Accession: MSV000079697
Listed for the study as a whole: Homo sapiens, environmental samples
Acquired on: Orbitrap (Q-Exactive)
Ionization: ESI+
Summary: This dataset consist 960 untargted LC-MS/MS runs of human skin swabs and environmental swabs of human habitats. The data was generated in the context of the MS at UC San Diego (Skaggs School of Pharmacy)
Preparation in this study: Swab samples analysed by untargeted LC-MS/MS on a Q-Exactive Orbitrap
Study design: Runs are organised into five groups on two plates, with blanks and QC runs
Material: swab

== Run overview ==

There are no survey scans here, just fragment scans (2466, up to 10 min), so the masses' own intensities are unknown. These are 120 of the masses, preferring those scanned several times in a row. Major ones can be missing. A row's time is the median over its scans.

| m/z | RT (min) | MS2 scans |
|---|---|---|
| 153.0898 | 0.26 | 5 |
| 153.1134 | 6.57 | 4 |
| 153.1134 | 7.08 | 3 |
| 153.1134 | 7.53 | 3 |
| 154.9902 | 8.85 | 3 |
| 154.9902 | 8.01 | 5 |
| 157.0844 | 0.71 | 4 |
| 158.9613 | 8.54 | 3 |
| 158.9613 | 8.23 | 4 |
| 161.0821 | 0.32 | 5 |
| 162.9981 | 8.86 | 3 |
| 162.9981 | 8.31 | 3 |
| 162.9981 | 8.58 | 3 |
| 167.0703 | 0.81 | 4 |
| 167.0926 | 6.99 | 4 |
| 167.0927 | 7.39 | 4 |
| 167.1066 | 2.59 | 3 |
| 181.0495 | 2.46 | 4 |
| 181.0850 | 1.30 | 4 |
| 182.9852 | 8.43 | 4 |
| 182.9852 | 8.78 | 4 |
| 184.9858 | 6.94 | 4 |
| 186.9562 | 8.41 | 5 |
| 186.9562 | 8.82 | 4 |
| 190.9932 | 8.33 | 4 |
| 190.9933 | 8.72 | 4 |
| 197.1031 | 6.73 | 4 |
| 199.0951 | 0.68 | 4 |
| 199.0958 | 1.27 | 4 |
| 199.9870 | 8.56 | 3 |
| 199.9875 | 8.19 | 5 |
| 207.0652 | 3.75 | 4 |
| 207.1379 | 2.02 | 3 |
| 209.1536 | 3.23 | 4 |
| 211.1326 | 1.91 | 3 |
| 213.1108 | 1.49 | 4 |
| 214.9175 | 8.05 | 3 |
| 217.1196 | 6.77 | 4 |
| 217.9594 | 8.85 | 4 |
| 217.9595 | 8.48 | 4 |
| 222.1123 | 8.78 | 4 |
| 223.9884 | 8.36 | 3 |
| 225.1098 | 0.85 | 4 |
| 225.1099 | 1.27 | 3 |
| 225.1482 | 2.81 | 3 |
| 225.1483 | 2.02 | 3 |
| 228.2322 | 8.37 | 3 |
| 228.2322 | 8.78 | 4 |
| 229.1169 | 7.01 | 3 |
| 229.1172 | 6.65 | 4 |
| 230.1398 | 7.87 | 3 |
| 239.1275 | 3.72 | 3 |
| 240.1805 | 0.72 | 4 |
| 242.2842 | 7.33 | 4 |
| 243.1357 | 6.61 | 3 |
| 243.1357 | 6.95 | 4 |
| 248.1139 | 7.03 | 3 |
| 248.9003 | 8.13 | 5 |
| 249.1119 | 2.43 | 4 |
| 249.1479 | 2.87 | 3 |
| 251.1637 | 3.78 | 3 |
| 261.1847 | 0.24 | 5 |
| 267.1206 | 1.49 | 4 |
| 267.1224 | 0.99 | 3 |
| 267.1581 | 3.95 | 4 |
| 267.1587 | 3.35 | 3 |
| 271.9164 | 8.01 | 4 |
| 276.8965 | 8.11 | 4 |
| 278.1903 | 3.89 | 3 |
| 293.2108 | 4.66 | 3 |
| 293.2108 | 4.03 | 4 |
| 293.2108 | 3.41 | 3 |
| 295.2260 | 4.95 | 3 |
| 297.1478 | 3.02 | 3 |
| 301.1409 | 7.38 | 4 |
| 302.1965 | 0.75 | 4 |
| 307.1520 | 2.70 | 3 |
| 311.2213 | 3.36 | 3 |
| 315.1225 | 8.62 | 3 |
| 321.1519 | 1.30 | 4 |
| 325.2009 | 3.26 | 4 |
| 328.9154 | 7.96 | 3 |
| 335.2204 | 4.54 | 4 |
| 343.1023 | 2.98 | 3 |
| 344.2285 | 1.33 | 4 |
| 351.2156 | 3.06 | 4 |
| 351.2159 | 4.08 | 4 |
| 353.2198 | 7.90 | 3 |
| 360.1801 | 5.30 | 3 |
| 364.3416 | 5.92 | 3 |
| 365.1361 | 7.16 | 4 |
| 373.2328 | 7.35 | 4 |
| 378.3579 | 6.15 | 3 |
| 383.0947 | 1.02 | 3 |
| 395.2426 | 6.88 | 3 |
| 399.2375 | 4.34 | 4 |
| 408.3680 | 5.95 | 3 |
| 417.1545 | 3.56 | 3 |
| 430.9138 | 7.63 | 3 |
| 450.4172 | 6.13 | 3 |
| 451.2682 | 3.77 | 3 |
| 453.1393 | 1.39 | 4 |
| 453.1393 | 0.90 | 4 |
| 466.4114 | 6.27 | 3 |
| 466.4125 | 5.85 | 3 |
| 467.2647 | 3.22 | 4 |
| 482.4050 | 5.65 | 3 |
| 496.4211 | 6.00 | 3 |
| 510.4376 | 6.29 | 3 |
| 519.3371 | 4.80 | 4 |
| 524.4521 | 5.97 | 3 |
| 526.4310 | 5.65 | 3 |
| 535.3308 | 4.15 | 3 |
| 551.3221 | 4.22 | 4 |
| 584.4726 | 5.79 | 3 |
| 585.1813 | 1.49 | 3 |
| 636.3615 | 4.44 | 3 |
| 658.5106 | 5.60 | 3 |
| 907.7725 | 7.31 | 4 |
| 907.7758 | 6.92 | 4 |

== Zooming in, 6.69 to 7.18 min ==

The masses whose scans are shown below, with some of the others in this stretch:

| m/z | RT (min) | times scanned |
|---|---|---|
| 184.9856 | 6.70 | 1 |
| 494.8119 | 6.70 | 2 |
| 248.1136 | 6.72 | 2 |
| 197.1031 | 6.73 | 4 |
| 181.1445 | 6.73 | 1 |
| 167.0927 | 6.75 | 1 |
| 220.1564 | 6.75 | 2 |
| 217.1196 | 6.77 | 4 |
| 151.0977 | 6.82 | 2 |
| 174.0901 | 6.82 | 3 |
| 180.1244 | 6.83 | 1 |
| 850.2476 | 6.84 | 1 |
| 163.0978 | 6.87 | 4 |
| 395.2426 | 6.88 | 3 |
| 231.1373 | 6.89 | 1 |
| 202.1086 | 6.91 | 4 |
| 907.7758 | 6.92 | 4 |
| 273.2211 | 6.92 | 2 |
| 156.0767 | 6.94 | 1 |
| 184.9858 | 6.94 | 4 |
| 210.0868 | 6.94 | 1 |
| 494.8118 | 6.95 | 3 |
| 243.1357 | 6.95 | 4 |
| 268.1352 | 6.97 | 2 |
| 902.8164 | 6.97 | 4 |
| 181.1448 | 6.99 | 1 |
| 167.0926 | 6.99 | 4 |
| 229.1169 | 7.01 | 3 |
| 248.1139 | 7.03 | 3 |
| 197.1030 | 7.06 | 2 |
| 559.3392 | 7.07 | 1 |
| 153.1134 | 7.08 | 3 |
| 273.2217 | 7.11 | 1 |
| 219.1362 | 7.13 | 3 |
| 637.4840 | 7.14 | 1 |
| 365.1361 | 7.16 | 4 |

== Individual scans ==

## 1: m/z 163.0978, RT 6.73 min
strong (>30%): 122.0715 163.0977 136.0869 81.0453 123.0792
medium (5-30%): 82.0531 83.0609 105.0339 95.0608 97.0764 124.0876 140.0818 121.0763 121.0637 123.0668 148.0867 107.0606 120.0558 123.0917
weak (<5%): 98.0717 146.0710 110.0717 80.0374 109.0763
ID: Ion formula C8H11N4+; adduct and structure open.
Peak assignments:
m/z 81.0453 C4H5N2+ loss of C4H6N2
m/z 83.0609 C4H7N2+ loss of C4H4N2
m/z 95.0608 C5H7N2+ loss of C3H4N2
m/z 97.0764 C5H9N2+ loss of C3H2N2
m/z 98.0717 C4H8N3+ loss of C4H3N
m/z 107.0606 C6H7N2+ loss of C2H4N2
m/z 120.0558 C6H6N3+ loss of C2H5N
m/z 121.0763 C7H9N2+ loss of CH2N2
m/z 122.0715 C6H8N3+ loss of C2H3N
m/z 124.0876 C6H10N3+ loss of C2HN
m/z 136.0869 C7H10N3+ loss of HCN
m/z 146.0710 C8H8N3+ loss of NH3
m/z 163.0977 precursor

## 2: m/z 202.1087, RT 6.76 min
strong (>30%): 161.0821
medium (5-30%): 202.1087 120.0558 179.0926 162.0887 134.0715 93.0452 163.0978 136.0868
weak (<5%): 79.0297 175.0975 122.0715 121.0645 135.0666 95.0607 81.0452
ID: Ion formula C10H12N5+; adduct and structure open.
Peak assignments:
m/z 79.0297 C4H3N2+
m/z 93.0452 C5H5N2+
m/z 95.0607 C5H7N2+
m/z 120.0558 C6H6N3+ loss of C4H6N2
m/z 122.0715 C6H8N3+ loss of C4H4N2
m/z 134.0715 C7H8N3+ loss of C3H4N2
m/z 136.0868 C7H10N3+ loss of C3H2N2
m/z 161.0821 C8H9N4+ loss of C2H3N
m/z 163.0978 C8H11N4+ loss of C2HN
m/z 175.0975 C9H11N4+ loss of HCN
m/z 202.1087 precursor

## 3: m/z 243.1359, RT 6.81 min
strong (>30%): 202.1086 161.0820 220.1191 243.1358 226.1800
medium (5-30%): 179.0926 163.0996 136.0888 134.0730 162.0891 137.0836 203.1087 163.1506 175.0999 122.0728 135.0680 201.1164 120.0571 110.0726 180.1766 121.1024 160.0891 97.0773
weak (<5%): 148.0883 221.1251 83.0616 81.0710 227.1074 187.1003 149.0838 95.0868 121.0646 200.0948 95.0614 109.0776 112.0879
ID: Ion formula C12H15N6+; adduct and structure open. This ion alone may not settle the call.
Peak assignments:
m/z 161.0820 C8H9N4+ loss of C4H6N2
m/z 202.1086 C10H12N5+ loss of C2H3N
m/z 243.1358 precursor

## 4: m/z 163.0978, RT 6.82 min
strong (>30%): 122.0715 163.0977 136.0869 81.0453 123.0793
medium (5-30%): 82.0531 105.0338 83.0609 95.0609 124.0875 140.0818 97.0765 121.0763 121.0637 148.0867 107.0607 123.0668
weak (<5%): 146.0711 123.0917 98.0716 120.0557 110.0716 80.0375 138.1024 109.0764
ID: Ion formula C8H11N4+; adduct and structure open.
Peak assignments:
m/z 81.0453 C4H5N2+ loss of C4H6N2
m/z 83.0609 C4H7N2+ loss of C4H4N2
m/z 95.0609 C5H7N2+ loss of C3H4N2
m/z 97.0765 C5H9N2+ loss of C3H2N2
m/z 98.0716 C4H8N3+ loss of C4H3N
m/z 107.0607 C6H7N2+ loss of C2H4N2
m/z 110.0716 C5H8N3+ loss of C3H3N
m/z 120.0557 C6H6N3+ loss of C2H5N
m/z 121.0763 C7H9N2+ loss of CH2N2
m/z 122.0715 C6H8N3+ loss of C2H3N
m/z 124.0875 C6H10N3+ loss of C2HN
m/z 136.0869 C7H10N3+ loss of HCN
m/z 146.0711 C8H8N3+ loss of NH3
m/z 163.0977 precursor

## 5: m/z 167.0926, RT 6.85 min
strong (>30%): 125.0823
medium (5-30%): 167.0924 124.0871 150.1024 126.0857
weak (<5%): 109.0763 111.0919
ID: Ion formula C7H11N4O+; adduct and structure open. Class: Organonitrogen compounds.
Peak assignments:
m/z 109.0763 C6H9N2+ loss of CH2N2O
m/z 124.0871 C6H10N3+ loss of HNCO
m/z 125.0823 C5H9N4+ loss of C2H2O
m/z 167.0924 precursor

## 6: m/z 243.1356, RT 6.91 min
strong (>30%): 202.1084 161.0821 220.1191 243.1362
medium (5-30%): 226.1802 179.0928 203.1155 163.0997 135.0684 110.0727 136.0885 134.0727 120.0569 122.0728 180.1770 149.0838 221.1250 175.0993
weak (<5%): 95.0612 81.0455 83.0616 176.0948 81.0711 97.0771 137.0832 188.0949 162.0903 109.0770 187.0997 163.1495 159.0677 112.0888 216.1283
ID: Ion formula C12H15N6+; adduct and structure open. This ion alone may not settle the call.
Peak assignments:
m/z 81.0455 C4H5N2+
m/z 95.0612 C5H7N2+
m/z 161.0821 C8H9N4+ loss of C4H6N2
m/z 202.1084 C10H12N5+ loss of C2H3N
m/z 243.1362 precursor

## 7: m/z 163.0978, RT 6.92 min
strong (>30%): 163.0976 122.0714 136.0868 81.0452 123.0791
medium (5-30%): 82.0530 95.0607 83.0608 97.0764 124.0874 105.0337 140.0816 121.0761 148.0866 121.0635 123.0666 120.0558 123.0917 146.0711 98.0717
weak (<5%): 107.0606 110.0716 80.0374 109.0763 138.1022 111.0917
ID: Ion formula C8H11N4+; adduct and structure open.
Peak assignments:
m/z 81.0452 C4H5N2+ loss of C4H6N2
m/z 83.0608 C4H7N2+ loss of C4H4N2
m/z 95.0607 C5H7N2+ loss of C3H4N2
m/z 97.0764 C5H9N2+ loss of C3H2N2
m/z 98.0717 C4H8N3+ loss of C4H3N
m/z 107.0606 C6H7N2+ loss of C2H4N2
m/z 110.0716 C5H8N3+ loss of C3H3N
m/z 120.0558 C6H6N3+ loss of C2H5N
m/z 121.0761 C7H9N2+ loss of CH2N2
m/z 122.0714 C6H8N3+ loss of C2H3N
m/z 124.0874 C6H10N3+ loss of C2HN
m/z 136.0868 C7H10N3+ loss of HCN
m/z 146.0711 C8H8N3+ loss of NH3
m/z 163.0976 precursor

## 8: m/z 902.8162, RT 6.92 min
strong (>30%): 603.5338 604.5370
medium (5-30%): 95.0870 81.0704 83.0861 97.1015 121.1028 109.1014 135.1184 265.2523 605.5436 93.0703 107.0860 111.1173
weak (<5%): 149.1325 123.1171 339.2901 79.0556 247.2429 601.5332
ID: triacylglycerol; TG 54:3; C57H104O6; [M+NH4]+. Sum composition; the individual chains are not resolved.
Peak assignments:
m/z 81.0704 C6H9+
m/z 83.0861 C6H11+
m/z 93.0703 C7H9+
m/z 97.1015 C7H13+
m/z 107.0860 C8H11+
m/z 109.1014 C8H13+
m/z 111.1173 C8H15+
m/z 123.1171 C9H15+
m/z 149.1325 C11H17+
m/z 265.2523 C18H33O+
m/z 339.2901 C21H39O3+
m/z 603.5338 C39H71O4+

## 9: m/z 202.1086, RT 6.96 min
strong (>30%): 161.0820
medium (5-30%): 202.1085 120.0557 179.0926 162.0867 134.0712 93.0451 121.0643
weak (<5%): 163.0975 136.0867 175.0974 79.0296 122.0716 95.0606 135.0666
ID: Ion formula C10H12N5+; adduct and structure open.
Peak assignments:
m/z 79.0296 C4H3N2+
m/z 93.0451 C5H5N2+
m/z 120.0557 C6H6N3+ loss of C4H6N2
m/z 122.0716 C6H8N3+ loss of C4H4N2
m/z 134.0712 C7H8N3+ loss of C3H4N2
m/z 136.0867 C7H10N3+ loss of C3H2N2
m/z 161.0820 C8H9N4+ loss of C2H3N
m/z 163.0975 C8H11N4+ loss of C2HN
m/z 175.0974 C9H11N4+ loss of HCN
m/z 202.1085 precursor

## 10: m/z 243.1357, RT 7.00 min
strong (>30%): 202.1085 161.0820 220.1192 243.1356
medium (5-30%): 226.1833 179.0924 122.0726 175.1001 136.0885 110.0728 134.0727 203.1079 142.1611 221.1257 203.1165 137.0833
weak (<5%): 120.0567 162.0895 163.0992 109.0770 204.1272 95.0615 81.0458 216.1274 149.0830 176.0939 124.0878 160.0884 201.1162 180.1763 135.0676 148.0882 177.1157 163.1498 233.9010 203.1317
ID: Ion formula C12H15N6+; adduct and structure open. This ion alone may not settle the call.
Peak assignments:
m/z 81.0458 C4H5N2+
m/z 95.0615 C5H7N2+
m/z 109.0770 C6H9N2+
m/z 120.0567 C6H6N3+
m/z 137.0833 C6H9N4+
m/z 149.0830 C7H9N4+ loss of C5H6N2
m/z 161.0820 C8H9N4+ loss of C4H6N2
m/z 176.0939 C8H10N5+ loss of C4H5N
m/z 202.1085 C10H12N5+ loss of C2H3N
m/z 243.1356 precursor

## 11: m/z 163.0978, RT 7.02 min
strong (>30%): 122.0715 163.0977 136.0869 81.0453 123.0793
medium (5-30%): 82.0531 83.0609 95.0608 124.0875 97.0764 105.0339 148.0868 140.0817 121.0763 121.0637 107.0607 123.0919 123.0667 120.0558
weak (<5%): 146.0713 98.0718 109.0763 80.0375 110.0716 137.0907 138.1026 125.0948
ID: Ion formula C8H11N4+; adduct and structure open.
Peak assignments:
m/z 81.0453 C4H5N2+ loss of C4H6N2
m/z 83.0609 C4H7N2+ loss of C4H4N2
m/z 95.0608 C5H7N2+ loss of C3H4N2
m/z 97.0764 C5H9N2+ loss of C3H2N2
m/z 98.0718 C4H8N3+ loss of C4H3N
m/z 107.0607 C6H7N2+ loss of C2H4N2
m/z 109.0763 C6H9N2+ loss of C2H2N2
m/z 120.0558 C6H6N3+ loss of C2H5N
m/z 121.0763 C7H9N2+ loss of CH2N2
m/z 122.0715 C6H8N3+ loss of C2H3N
m/z 124.0875 C6H10N3+ loss of C2HN
m/z 136.0869 C7H10N3+ loss of HCN
m/z 146.0713 C8H8N3+ loss of NH3
m/z 163.0977 precursor

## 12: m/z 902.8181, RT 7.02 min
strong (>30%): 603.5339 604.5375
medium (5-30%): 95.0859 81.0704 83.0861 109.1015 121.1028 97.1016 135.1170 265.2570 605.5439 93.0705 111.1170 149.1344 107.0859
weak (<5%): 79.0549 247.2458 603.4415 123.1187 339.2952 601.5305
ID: triacylglycerol; TG 54:3; C57H104O6; [M+NH4]+. Only the total of carbons and double bonds is known.
Peak assignments:
m/z 79.0549 C6H7+
m/z 81.0704 C6H9+
m/z 83.0861 C6H11+
m/z 93.0705 C7H9+
m/z 95.0859 C7H11+
m/z 97.1016 C7H13+
m/z 107.0859 C8H11+
m/z 109.1015 C8H13+
m/z 111.1170 C8H15+
m/z 135.1170 C10H15+
m/z 603.5339 C39H71O4+

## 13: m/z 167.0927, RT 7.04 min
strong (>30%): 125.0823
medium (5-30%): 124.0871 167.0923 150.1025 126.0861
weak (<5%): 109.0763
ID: Likely formula C7H10N4O ([M+H]+, ion C7H11N4O+). Class: Organonitrogen compounds.
Possible structures for C7H10N4O [M+H]+ (probability):
CC(=O)Nc1nc(C)nc(C)n1 (in silico) (6%)
CC(=O)Nc1nnc(C)c(C)n1 (in silico) (5%)
N-[6-(methylamino)pyrimidin-4-yl]acetamide, CNc1cc(NC(C)=O)ncn1 (4%)
none of these (85%)
Peak assignments:
m/z 109.0763 C6H9N2+ loss of CH2N2O
m/z 124.0871 C6H10N3+ loss of HNCO
m/z 125.0823 C5H9N4+ loss of C2H2O
m/z 167.0923 precursor

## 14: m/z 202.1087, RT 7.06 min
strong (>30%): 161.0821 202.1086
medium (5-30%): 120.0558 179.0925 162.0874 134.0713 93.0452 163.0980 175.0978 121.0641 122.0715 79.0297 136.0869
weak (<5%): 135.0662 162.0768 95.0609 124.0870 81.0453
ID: Ion formula C10H12N5+; adduct and structure open.
Peak assignments:
m/z 79.0297 C4H3N2+
m/z 93.0452 C5H5N2+
m/z 120.0558 C6H6N3+ loss of C4H6N2
m/z 122.0715 C6H8N3+ loss of C4H4N2
m/z 134.0713 C7H8N3+ loss of C3H4N2
m/z 136.0869 C7H10N3+ loss of C3H2N2
m/z 161.0821 C8H9N4+ loss of C2H3N
m/z 163.0980 C8H11N4+ loss of C2HN
m/z 175.0978 C9H11N4+ loss of HCN
m/z 202.1086 precursor

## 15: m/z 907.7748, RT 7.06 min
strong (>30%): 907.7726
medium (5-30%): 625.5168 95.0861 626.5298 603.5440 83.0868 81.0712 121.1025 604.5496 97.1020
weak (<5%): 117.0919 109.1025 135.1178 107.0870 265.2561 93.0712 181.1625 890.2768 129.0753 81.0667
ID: Ion formula probably C57H104NaO6+. Class: Glycerolipids.
Peak assignments:
m/z 95.0861 C7H11+
m/z 97.1020 C7H13+
m/z 117.0919 C6H13O2+
m/z 135.1178 C10H15+
m/z 625.5168 C39H70NaO4+
m/z 626.5298 C41H70O4+•
m/z 907.7726 precursor

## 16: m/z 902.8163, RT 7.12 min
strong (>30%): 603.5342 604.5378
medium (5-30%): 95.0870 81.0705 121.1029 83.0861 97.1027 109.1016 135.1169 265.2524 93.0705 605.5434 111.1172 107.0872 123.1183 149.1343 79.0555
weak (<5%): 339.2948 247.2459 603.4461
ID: Level 3: TG 54:3 | C57H104O6 | [M+NH4]+.
Peak assignments:
m/z 81.0705 C6H9+
m/z 83.0861 C6H11+
m/z 93.0705 C7H9+
m/z 109.1016 C8H13+
m/z 111.1172 C8H15+
m/z 135.1169 C10H15+
m/z 265.2524 C18H33O+
m/z 603.5342 C39H71O4+

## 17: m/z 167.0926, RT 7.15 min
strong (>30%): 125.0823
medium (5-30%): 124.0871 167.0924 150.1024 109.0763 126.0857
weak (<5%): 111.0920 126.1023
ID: Likely formula C7H10N4O ([M+H]+, ion C7H11N4O+). Class: Organonitrogen compounds.
Possible structures for C7H10N4O [M+H]+ (probability):
CC(=O)Nc1nc(C)nc(C)n1 (in silico) (6%)
CC(=O)Nc1nnc(C)c(C)n1 (in silico) (5%)
N-[6-(methylamino)pyrimidin-4-yl]acetamide, CNc1cc(NC(C)=O)ncn1 (4%)
none of these (85%)
Peak assignments:
m/z 109.0763 C6H9N2+ loss of CH2N2O
m/z 124.0871 C6H10N3+ loss of HNCO
m/z 125.0823 C5H9N4+ loss of C2H2O
m/z 167.0924 precursor

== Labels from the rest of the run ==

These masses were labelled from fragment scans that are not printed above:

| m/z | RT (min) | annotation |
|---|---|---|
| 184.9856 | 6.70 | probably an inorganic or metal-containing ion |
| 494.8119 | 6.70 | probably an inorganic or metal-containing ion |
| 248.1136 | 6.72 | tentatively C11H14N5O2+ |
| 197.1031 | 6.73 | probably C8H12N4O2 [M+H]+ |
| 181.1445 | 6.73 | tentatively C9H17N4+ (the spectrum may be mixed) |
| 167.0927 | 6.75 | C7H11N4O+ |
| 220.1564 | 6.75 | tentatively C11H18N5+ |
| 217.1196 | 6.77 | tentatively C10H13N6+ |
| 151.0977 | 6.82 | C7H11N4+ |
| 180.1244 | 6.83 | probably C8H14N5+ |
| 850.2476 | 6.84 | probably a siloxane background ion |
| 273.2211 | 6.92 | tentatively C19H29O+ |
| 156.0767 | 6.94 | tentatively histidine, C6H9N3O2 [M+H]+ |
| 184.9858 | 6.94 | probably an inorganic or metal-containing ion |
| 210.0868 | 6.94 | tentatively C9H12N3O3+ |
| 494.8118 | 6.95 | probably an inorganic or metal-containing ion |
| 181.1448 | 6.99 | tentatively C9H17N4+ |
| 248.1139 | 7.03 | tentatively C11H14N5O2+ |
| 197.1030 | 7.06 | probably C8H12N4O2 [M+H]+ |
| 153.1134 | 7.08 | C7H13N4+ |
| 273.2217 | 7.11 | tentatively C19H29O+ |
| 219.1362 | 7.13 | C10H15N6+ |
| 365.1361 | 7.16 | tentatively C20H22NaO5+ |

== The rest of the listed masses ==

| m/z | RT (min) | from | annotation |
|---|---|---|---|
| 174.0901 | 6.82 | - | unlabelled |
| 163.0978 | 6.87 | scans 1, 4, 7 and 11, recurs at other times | C8H11N4+ (perhaps background, or a peak's tail) |
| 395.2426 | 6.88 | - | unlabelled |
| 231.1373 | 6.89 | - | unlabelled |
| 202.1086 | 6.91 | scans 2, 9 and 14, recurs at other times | C10H12N5+ (perhaps background, or a peak's tail) |
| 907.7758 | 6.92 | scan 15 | tentatively C57H104NaO6+ |
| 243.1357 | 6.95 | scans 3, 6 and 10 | probably C12H15N6+ |
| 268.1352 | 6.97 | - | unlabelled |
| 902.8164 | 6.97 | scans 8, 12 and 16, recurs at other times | TG 54:3, C57H104O6 [M+NH4]+ (perhaps background, or a peak's tail) |
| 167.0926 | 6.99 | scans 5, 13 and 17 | probably C7H10N4O [M+H]+ |
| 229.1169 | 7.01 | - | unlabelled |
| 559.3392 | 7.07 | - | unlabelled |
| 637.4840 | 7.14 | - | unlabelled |